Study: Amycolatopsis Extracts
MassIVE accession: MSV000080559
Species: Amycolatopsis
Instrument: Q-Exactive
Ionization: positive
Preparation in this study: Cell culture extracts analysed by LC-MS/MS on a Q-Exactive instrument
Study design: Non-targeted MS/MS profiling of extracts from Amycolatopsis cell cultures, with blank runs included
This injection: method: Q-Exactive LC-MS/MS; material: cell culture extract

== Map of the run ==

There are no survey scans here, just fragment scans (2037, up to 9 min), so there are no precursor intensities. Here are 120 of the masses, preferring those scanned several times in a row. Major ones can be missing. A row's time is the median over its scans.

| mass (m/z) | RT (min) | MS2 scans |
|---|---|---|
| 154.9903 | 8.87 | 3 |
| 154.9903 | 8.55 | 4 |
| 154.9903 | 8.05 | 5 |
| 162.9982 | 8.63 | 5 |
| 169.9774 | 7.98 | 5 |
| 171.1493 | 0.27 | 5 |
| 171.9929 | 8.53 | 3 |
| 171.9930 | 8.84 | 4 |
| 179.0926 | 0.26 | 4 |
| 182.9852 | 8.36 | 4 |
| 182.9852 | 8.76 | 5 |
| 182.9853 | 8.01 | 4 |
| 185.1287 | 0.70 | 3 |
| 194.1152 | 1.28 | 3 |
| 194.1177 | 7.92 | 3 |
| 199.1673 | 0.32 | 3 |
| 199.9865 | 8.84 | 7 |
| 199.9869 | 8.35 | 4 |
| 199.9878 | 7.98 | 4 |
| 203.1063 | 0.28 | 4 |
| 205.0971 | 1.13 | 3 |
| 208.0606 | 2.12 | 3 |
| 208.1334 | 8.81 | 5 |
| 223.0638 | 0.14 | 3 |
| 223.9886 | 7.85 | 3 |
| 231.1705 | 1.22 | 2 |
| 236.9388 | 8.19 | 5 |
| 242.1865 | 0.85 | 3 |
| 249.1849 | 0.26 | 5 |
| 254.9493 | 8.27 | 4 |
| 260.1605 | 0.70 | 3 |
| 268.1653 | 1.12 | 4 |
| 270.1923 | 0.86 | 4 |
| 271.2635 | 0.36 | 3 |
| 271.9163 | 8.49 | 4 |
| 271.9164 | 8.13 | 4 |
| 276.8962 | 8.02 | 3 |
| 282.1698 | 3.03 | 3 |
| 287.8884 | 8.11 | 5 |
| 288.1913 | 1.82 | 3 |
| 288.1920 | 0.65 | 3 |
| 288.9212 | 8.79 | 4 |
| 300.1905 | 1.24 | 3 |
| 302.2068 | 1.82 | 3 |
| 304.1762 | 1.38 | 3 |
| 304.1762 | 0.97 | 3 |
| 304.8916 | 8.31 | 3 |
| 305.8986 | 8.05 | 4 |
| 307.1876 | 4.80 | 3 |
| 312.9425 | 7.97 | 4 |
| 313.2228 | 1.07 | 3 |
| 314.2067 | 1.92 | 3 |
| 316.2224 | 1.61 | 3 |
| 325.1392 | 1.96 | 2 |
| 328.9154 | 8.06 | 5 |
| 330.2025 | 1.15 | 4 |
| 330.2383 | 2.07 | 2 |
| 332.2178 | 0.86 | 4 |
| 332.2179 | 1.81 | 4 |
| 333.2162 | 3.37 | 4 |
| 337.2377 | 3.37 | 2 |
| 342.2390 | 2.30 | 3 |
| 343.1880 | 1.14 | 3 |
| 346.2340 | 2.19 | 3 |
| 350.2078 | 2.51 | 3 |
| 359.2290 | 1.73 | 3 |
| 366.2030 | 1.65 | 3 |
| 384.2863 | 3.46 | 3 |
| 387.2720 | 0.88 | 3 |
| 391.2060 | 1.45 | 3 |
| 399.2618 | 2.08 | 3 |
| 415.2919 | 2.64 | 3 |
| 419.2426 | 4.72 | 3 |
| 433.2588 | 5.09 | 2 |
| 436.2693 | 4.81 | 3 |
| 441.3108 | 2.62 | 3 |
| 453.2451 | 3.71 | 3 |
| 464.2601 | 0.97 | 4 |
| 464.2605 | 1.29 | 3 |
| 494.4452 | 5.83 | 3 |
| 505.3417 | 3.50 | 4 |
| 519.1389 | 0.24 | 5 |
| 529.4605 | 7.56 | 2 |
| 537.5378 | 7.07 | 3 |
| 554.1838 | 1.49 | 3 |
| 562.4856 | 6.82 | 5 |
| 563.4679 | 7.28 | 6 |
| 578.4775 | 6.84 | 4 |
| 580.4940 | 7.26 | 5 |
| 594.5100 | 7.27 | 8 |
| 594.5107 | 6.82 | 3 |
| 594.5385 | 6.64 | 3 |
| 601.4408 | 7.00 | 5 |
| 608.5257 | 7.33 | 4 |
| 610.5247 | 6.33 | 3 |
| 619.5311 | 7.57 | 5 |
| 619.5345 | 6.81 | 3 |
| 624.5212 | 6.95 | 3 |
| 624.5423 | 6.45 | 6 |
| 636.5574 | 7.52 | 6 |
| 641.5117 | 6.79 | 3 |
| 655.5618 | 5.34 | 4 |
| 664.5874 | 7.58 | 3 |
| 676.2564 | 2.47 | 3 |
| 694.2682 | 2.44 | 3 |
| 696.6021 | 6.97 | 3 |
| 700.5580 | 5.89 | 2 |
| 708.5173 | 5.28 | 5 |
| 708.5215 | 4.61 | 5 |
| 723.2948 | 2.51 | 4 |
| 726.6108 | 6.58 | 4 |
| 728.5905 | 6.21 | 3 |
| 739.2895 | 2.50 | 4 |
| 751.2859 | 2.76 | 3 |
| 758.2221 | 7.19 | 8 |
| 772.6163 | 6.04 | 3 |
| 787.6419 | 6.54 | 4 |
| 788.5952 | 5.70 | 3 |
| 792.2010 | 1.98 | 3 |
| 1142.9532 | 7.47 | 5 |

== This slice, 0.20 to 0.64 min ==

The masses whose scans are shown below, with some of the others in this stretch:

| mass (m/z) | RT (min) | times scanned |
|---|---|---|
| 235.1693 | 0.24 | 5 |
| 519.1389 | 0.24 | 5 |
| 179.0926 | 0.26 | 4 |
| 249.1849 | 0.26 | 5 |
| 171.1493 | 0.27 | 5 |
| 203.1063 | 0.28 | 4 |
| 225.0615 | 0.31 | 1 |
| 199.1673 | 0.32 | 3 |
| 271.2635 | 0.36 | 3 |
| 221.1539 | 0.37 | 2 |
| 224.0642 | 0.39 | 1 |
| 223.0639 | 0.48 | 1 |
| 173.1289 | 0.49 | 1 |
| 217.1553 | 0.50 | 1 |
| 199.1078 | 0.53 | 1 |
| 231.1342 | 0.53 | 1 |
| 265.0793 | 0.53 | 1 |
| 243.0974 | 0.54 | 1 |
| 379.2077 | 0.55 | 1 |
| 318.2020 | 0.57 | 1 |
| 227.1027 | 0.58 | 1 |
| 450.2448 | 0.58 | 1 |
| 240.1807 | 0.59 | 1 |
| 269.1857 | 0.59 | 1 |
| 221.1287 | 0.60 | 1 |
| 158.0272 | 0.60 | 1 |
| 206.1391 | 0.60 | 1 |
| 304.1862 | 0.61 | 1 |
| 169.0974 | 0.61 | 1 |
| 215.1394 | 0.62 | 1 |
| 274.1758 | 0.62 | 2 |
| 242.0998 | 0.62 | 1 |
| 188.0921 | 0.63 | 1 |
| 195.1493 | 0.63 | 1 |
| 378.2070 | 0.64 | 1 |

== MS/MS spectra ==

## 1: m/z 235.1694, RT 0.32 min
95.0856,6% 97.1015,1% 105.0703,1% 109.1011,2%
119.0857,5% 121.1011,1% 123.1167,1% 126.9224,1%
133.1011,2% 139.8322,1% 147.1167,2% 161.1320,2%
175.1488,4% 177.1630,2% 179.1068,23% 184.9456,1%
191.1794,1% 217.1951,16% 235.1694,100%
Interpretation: C15H23O2+; most likely C15H22O2 as [M+H]+. No structure assigned. (p = 0.95).
Ranked candidates for C15H22O2 [M+H]+: 3,5-Ditert-butyl-4-hydroxybenzaldehyde, CC(C)(C)c1cc(C=O)cc(C(C)(C)C)c1O 0.48; 3,5-Di-tert-butylsalicylaldehyde, CC(C)(C)c1cc(C=O)c(O)c(C(C)(C)C)c1 0.07; none of these 0.45
Annotated peaks: 235.1694 precursor; 191.1794 C14H23+ loss of CO2; 179.1068 C11H15O2+ loss of C4H8; 177.1630 C13H21+ loss of C2H2O2; 175.1488 C13H19+ loss of C2H4O2; 161.1320 C12H17+ loss of C3H6O2; 147.1167 C11H15+ loss of C4H8O2; 133.1011 C10H13+; 123.1167 C9H15+; 121.1011 C9H13+; 119.0857 C9H11+; 109.1011 C8H13+; 105.0703 C8H9+; 97.1015 C7H13+; 95.0856 C7H11+

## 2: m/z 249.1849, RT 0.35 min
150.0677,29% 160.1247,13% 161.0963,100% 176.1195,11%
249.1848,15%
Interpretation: The ion is C16H25O2+. (p = 0.96).
Annotated peaks: 249.1848 precursor; 176.1195 C12H16O+•; 161.0963 C11H13O+ loss of C5H12O; 160.1247 C12H16+•; 150.0677 C9H10O2+•

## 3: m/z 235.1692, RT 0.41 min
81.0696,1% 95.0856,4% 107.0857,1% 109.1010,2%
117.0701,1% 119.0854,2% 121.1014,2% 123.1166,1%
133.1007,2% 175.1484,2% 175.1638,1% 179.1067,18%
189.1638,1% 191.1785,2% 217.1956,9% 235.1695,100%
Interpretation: C15H23O2+; most likely C15H22O2 as [M+H]+. No structure assigned. (p = 0.96).
Ranked candidates for C15H22O2 [M+H]+: 3,5-Ditert-butyl-4-hydroxybenzaldehyde, CC(C)(C)c1cc(C=O)cc(C(C)(C)C)c1O 0.48; 3,5-Di-tert-butylsalicylaldehyde, CC(C)(C)c1cc(C=O)c(O)c(C(C)(C)C)c1 0.07; none of these 0.45
Annotated peaks: 235.1695 precursor; 189.1638 C14H21+ loss of CH2O2; 179.1067 C11H15O2+ loss of C4H8; 175.1484 C13H19+ loss of C2H4O2; 133.1007 C10H13+; 123.1166 C9H15+; 121.1014 C9H13+; 119.0854 C9H11+; 117.0701 C9H9+; 109.1010 C8H13+; 107.0857 C8H11+; 95.0856 C7H11+; 81.0696 C6H9+

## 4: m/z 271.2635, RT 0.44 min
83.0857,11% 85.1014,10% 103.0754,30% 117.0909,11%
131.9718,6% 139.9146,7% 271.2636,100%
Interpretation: C17H35O2+; most likely C17H34O2 as [M+H]+. No structure assigned. (p = 0.91). Class: Fatty Acyls.
Annotated peaks: 271.2636 precursor; 117.0909 C6H13O2+; 103.0754 C5H11O2+; 85.1014 C6H13+; 83.0857 C6H11+

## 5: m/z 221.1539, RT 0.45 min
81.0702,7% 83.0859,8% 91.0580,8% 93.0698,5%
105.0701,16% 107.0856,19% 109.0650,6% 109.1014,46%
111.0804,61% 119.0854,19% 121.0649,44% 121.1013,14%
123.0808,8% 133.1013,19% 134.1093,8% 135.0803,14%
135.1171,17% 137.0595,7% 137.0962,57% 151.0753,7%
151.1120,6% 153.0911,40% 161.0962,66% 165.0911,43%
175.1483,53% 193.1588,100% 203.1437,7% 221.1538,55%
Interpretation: The ion is C14H21O2+. (p = 1.00).
Annotated peaks: 221.1538 precursor; 203.1437 C14H19O+ loss of H2O; 193.1588 C13H21O+ loss of CO; 175.1483 C13H19+ loss of CH2O2; 165.0911 C10H13O2+ loss of C4H8; 161.0962 C11H13O+ loss of C3H8O; 153.0911 C9H13O2+ loss of C5H8; 151.1120 C10H15O+ loss of C4H6O; 151.0753 C9H11O2+ loss of C5H10; 137.0962 C9H13O+ loss of C5H8O; 137.0595 C8H9O2+ loss of C6H12; 135.1171 C10H15+ loss of C4H6O2; 135.0803 C9H11O+ loss of C5H10O; 133.1013 C10H13+ loss of C4H8O2; 123.0808 C8H11O+ loss of C6H10O; 121.1013 C9H13+; 121.0649 C8H9O+; 119.0854 C9H11+; 111.0804 C7H11O+; 109.1014 C8H13+; 109.0650 C7H9O+; 107.0856 C8H11+; 105.0701 C8H9+; 93.0698 C7H9+; 83.0859 C6H11+; 81.0702 C6H9+

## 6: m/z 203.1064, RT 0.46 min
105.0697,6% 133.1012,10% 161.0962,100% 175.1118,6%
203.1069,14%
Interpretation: The ion is C13H15O2+. (p = 1.00).
Annotated peaks: 203.1069 precursor; 175.1118 C12H15O+ loss of CO; 161.0962 C11H13O+ loss of C2H2O; 133.1012 C10H13+ loss of C3H2O2; 105.0697 C8H9+ loss of C5H6O2

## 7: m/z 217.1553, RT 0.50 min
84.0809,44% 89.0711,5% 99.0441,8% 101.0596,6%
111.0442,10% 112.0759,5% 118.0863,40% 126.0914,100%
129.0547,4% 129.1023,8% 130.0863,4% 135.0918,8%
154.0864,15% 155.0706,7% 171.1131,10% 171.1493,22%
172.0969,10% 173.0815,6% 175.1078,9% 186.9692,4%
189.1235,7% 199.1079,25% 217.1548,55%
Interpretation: C10H21N2O3+; most likely C10H20N2O3 as [M+H]+. No structure assigned. (p = 0.77).
Annotated peaks: 217.1548 precursor; 189.1235 C8H17N2O3+ loss of C2H4; 175.1078 C7H15N2O3+ loss of C3H6; 172.0969 C8H14NO3+ loss of C2H7N; 171.1493 C9H19N2O+ loss of CH2O2; 171.1131 C8H15N2O2+ loss of C2H6O; 154.0864 C8H12NO2+; 135.0918 C8H11N2+; 130.0863 C6H12NO2+ loss of C4H9NO; 129.1023 C6H13N2O+ loss of C4H8O2; 129.0547 C6H9O3+ loss of C4H12N2; 126.0914 C7H12NO+ loss of C3H9NO2; 118.0863 C5H12NO2+ loss of C5H9NO; 112.0759 C6H10NO+; 111.0442 C6H7O2+; 101.0596 C5H9O2+; 99.0441 C5H7O2+; 89.0711 C3H9N2O+; 84.0809 C5H10N+

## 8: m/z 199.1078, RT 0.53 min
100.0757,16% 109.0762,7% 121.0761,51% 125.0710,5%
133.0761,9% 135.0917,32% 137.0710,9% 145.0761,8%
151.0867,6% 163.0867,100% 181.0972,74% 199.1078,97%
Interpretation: The ion is C9H15N2O3+. (p = 1.00). Class: Diazines.
Annotated peaks: 199.1078 precursor; 181.0972 C9H13N2O2+ loss of H2O; 163.0867 C9H11N2O+ loss of 2 H2O; 151.0867 C8H11N2O+ loss of CH4O2; 145.0761 C9H9N2+ loss of 3 H2O; 137.0710 C7H9N2O+ loss of C2H6O2; 135.0917 C8H11N2+ loss of CH2O2 + H2O; 133.0761 C8H9N2+; 125.0710 C6H9N2O+ loss of C3H6O2; 121.0761 C7H9N2+ loss of C2H6O3; 109.0762 C6H9N2+ loss of C3H6O3; 100.0757 C5H10NO+ loss of C4H5NO2

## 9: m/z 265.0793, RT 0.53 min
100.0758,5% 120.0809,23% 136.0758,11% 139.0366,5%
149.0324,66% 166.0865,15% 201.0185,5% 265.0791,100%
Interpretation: C10H14N2NaO5+; most likely C10H14N2O5 as [M+Na]+. No structure assigned. (p = 1.00). Class: Pyrimidine nucleosides.
Ranked candidates for C10H14N2O5 [M+Na]+: Thymidine, Cc1cn(C2CC(O)C(CO)O2)c(=O)[nH]c1=O 0.20; none of these 0.80
Annotated peaks: 265.0791 precursor; 166.0865 C9H12NO2+ loss of CH2NNaO3; 149.0324 C5H6N2NaO2+; 139.0366 C5H8NaO3+; 136.0758 C8H10NO+; 120.0809 C8H10N+; 100.0758 C5H10NO+

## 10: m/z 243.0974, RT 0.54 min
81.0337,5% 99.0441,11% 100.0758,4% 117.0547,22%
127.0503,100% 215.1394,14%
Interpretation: Comes out with scan 9, and together they fit one molecule, C10H14N2O5, as [M+Na]+ there and [M+H]+ here. [M+H]+, C10H14N2O5, Cc1cn(C2CC(O)C(CO)O2)c(=O)[nH]c1=O, Thymidine [level 2].
Annotated peaks: 127.0503 C5H7N2O2+ from *n1cc(C)c(=O)[nH]c1=O; 117.0547 C5H9O3+ from *C1CC(O)C(CO)O1; 99.0441 C5H7O2+; 81.0337 C5H5O+

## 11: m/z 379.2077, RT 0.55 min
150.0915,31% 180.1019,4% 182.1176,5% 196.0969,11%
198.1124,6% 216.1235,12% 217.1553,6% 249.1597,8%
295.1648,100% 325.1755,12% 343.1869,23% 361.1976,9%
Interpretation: C16H31N2O8+; most likely C16H30N2O8 as [M+H]+. No structure assigned. (p = 0.99). Class: Carboxylic acids and derivatives.
Ranked candidates for C16H30N2O8 [M+H]+: CC(C)C(NC(=O)C(NCC(=O)C(O)C(O)C(O)CO)C(C)C)C(=O)O (in silico) 0.15; CC(C)C(NC(=O)C(NCC1(O)OCC(O)C(O)C1O)C(C)C)C(=O)O (in silico) 0.04; none of these 0.81
Annotated peaks: 361.1976 C16H29N2O7+ loss of H2O; 343.1869 C16H27N2O6+ loss of 2 H2O; 325.1755 C16H25N2O5+ loss of 3 H2O; 295.1648 C15H23N2O4+; 249.1597 C14H21N2O2+; 217.1553 C10H21N2O3+; 216.1235 C10H18NO4+; 198.1124 C10H16NO3+; 196.0969 C10H14NO3+; 182.1176 C10H16NO2+; 180.1019 C10H14NO2+; 150.0915 C9H12NO+

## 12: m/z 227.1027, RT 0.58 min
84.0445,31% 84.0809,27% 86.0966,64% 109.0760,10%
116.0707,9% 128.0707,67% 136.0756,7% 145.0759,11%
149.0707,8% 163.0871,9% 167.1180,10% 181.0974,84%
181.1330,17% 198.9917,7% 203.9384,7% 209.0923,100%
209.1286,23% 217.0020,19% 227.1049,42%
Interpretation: C10H15N2O4+; most likely C10H14N2O4 as [M+H]+. No structure assigned. (p = 0.91).
Ranked candidates for C10H14N2O4 [M+H]+: Cyclo(Pro-Glu), O=C(O)CCC1NC(=O)C2CCCN2C1=O 0.26; none of these 0.74
Annotated peaks: 227.1049 precursor; 209.0923 C10H13N2O3+ loss of H2O; 181.0974 C9H13N2O2+ loss of CH2O2; 163.0871 C9H11N2O+ loss of CH2O2 + H2O; 149.0707 C8H9N2O+ loss of C2H6O3; 145.0759 C9H9N2+; 136.0756 C8H10NO+ loss of C2H5NO3; 128.0707 C6H10NO2+ loss of C4H5NO2; 116.0707 C5H10NO2+; 109.0760 C6H9N2+; 86.0966 C5H12N+; 84.0809 C5H10N+; 84.0445 C4H6NO+

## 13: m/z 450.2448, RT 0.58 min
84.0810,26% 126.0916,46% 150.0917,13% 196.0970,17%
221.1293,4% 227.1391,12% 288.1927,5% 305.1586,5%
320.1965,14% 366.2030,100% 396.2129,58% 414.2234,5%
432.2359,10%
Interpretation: Precursor loses H2O to 432.2359, 3 H2O to 396.2129. Small ions: 150.0917 C9H12NO+, 126.0916 C7H12NO+, 84.0810 C5H10N+. Candidate ion formulas, none certain: C19H36N3O9+, score 0.38. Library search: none.

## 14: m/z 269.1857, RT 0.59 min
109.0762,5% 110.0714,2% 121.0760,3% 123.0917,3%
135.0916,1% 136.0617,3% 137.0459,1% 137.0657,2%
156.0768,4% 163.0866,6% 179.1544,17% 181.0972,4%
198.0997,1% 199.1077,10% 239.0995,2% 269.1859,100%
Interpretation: Small ions: 135.0916 C8H11N2+, 123.0917 C7H11N2+, 121.0760 C7H9N2+, 109.0762 C6H9N2+. Candidate ion formulas, none certain: C14H25N2O3+, score 0.21. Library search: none.

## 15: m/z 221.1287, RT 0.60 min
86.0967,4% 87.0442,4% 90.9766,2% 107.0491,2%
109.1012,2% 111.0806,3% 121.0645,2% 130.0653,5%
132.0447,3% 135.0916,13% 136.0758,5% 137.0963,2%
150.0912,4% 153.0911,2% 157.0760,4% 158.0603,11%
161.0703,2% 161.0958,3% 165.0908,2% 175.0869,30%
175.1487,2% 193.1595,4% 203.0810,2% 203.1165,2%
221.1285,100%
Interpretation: Best ion formula, uncertain: C12H17N2O2+. (p = 0.84).
Annotated peaks: 221.1285 precursor; 175.0869 C10H11N2O+ loss of C2H6O; 165.0908 C10H13O2+ loss of C2H4N2; 161.0958 C11H13O+ loss of CH4N2O; 161.0703 C9H9N2O+ loss of C3H8O; 158.0603 C10H8NO+; 157.0760 C10H9N2+; 153.0911 C9H13O2+ loss of C3H4N2; 150.0912 C9H12NO+ loss of C3H5NO; 136.0758 C8H10NO+ loss of C4H7NO; 135.0916 C8H11N2+ loss of C4H6O2; 132.0447 C8H6NO+ loss of C4H11NO; 130.0653 C9H8N+ loss of C3H9NO2; 121.0645 C8H9O+; 111.0806 C7H11O+; 109.1012 C8H13+; 107.0491 C7H7O+; 87.0442 C4H7O2+; 86.0967 C5H12N+

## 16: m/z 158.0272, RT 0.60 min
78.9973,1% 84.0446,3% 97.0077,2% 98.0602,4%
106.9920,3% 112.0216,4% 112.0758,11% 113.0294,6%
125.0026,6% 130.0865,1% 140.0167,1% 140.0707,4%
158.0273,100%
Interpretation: Best ion formula, uncertain: C6H8NO2S+.

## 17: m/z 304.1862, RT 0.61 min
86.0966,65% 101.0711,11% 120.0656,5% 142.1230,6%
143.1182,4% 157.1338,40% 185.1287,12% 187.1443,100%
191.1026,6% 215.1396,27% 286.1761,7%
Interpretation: C13H26N3O5+; most likely C13H25N3O5 as [M+H]+. No structure assigned. (p = 1.00). Class: Polypeptides.
Ranked candidates for C13H25N3O5 [M+H]+: Leu-Ala-Thr, CC(C)CC(N)C(=O)NC(C)C(=O)NC(C(=O)O)C(C)O 0.11; none of these 0.89
Annotated peaks: 286.1761 C13H24N3O4+ loss of H2O; 215.1396 C10H19N2O3+ loss of C3H7NO2; 191.1026 C7H15N2O4+; 187.1443 C9H19N2O2+; 185.1287 C9H17N2O2+; 157.1338 C8H17N2O+; 143.1182 C7H15N2O+; 142.1230 C8H16NO+; 120.0656 C4H10NO3+; 101.0711 C4H9N2O+; 86.0966 C5H12N+

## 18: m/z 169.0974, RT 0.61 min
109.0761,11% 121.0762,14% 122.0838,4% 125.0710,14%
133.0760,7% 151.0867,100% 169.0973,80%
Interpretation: C8H13N2O2+; most likely C8H12N2O2 as [M+H]+. No structure assigned. (p = 0.96). Class: Diazines.
Ranked candidates for C8H12N2O2 [M+H]+: 2-[5-(2-hydroxyethyl)pyrazin-2-yl]ethanol, OCCc1cnc(CCO)cn1 0.05; Cc1cncc(CC(O)CO)n1 (in silico) 0.04; Cc1cnc(CC(O)CO)cn1 (in silico) 0.04; none of these 0.87
Annotated peaks: 169.0973 precursor; 151.0867 C8H11N2O+ loss of H2O; 133.0760 C8H9N2+ loss of 2 H2O; 125.0710 C6H9N2O+ loss of C2H4O; 121.0762 C7H9N2+ loss of CH4O2; 109.0761 C6H9N2+ loss of C2H4O2

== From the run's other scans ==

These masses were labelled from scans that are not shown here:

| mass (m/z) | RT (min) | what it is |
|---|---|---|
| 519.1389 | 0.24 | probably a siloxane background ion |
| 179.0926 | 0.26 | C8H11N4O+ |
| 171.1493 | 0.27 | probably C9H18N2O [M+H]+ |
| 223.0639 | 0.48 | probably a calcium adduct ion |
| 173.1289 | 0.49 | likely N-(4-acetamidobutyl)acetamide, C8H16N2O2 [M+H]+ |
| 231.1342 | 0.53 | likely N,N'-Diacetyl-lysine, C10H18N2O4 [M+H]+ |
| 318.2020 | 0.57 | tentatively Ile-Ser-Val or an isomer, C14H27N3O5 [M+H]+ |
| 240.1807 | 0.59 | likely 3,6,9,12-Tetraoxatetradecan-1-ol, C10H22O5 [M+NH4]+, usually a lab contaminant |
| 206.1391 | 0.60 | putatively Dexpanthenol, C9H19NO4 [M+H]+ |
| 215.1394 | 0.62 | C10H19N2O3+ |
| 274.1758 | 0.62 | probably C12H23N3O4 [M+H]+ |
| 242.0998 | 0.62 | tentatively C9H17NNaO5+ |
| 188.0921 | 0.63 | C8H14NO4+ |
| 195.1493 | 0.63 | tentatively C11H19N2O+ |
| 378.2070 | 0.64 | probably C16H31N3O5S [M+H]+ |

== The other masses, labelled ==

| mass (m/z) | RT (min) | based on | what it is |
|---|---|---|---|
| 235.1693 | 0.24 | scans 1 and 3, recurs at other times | probably C15H22O2 [M+H]+ (perhaps background, or a peak's tail) |
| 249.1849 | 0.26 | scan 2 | C16H25O2+ |
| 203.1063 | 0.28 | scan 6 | C13H15O2+ |
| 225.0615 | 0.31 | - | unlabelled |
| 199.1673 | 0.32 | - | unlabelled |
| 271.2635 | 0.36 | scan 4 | probably C17H34O2 [M+H]+ |
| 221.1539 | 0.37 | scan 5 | C14H21O2+ |
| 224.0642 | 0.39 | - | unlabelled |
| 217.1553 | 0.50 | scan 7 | probably C10H20N2O3 [M+H]+ |
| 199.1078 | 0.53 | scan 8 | C9H15N2O3+ |
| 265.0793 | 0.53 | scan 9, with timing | probably [M+Na]+ of the molecule that gives 243.0974 (putatively Thymidine) |
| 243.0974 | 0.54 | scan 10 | putatively Thymidine, C10H14N2O5 [M+H]+ |
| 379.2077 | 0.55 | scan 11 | probably C16H30N2O8 [M+H]+ |
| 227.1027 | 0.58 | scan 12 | probably C10H14N2O4 [M+H]+ |
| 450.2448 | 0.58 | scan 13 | unlabelled |
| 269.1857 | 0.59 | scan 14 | unlabelled |
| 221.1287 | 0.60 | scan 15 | tentatively C12H17N2O2+ |
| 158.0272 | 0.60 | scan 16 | tentatively C6H8NO2S+ |
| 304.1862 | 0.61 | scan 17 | probably C13H25N3O5 [M+H]+ |
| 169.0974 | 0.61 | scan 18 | probably C8H12N2O2 [M+H]+ |

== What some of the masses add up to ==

- At 0.54 min, 2 masses probably come from one molecule, putatively Thymidine (C10H14N2O5): 243.0974 [M+H]+ and 265.0793 [M+Na]+.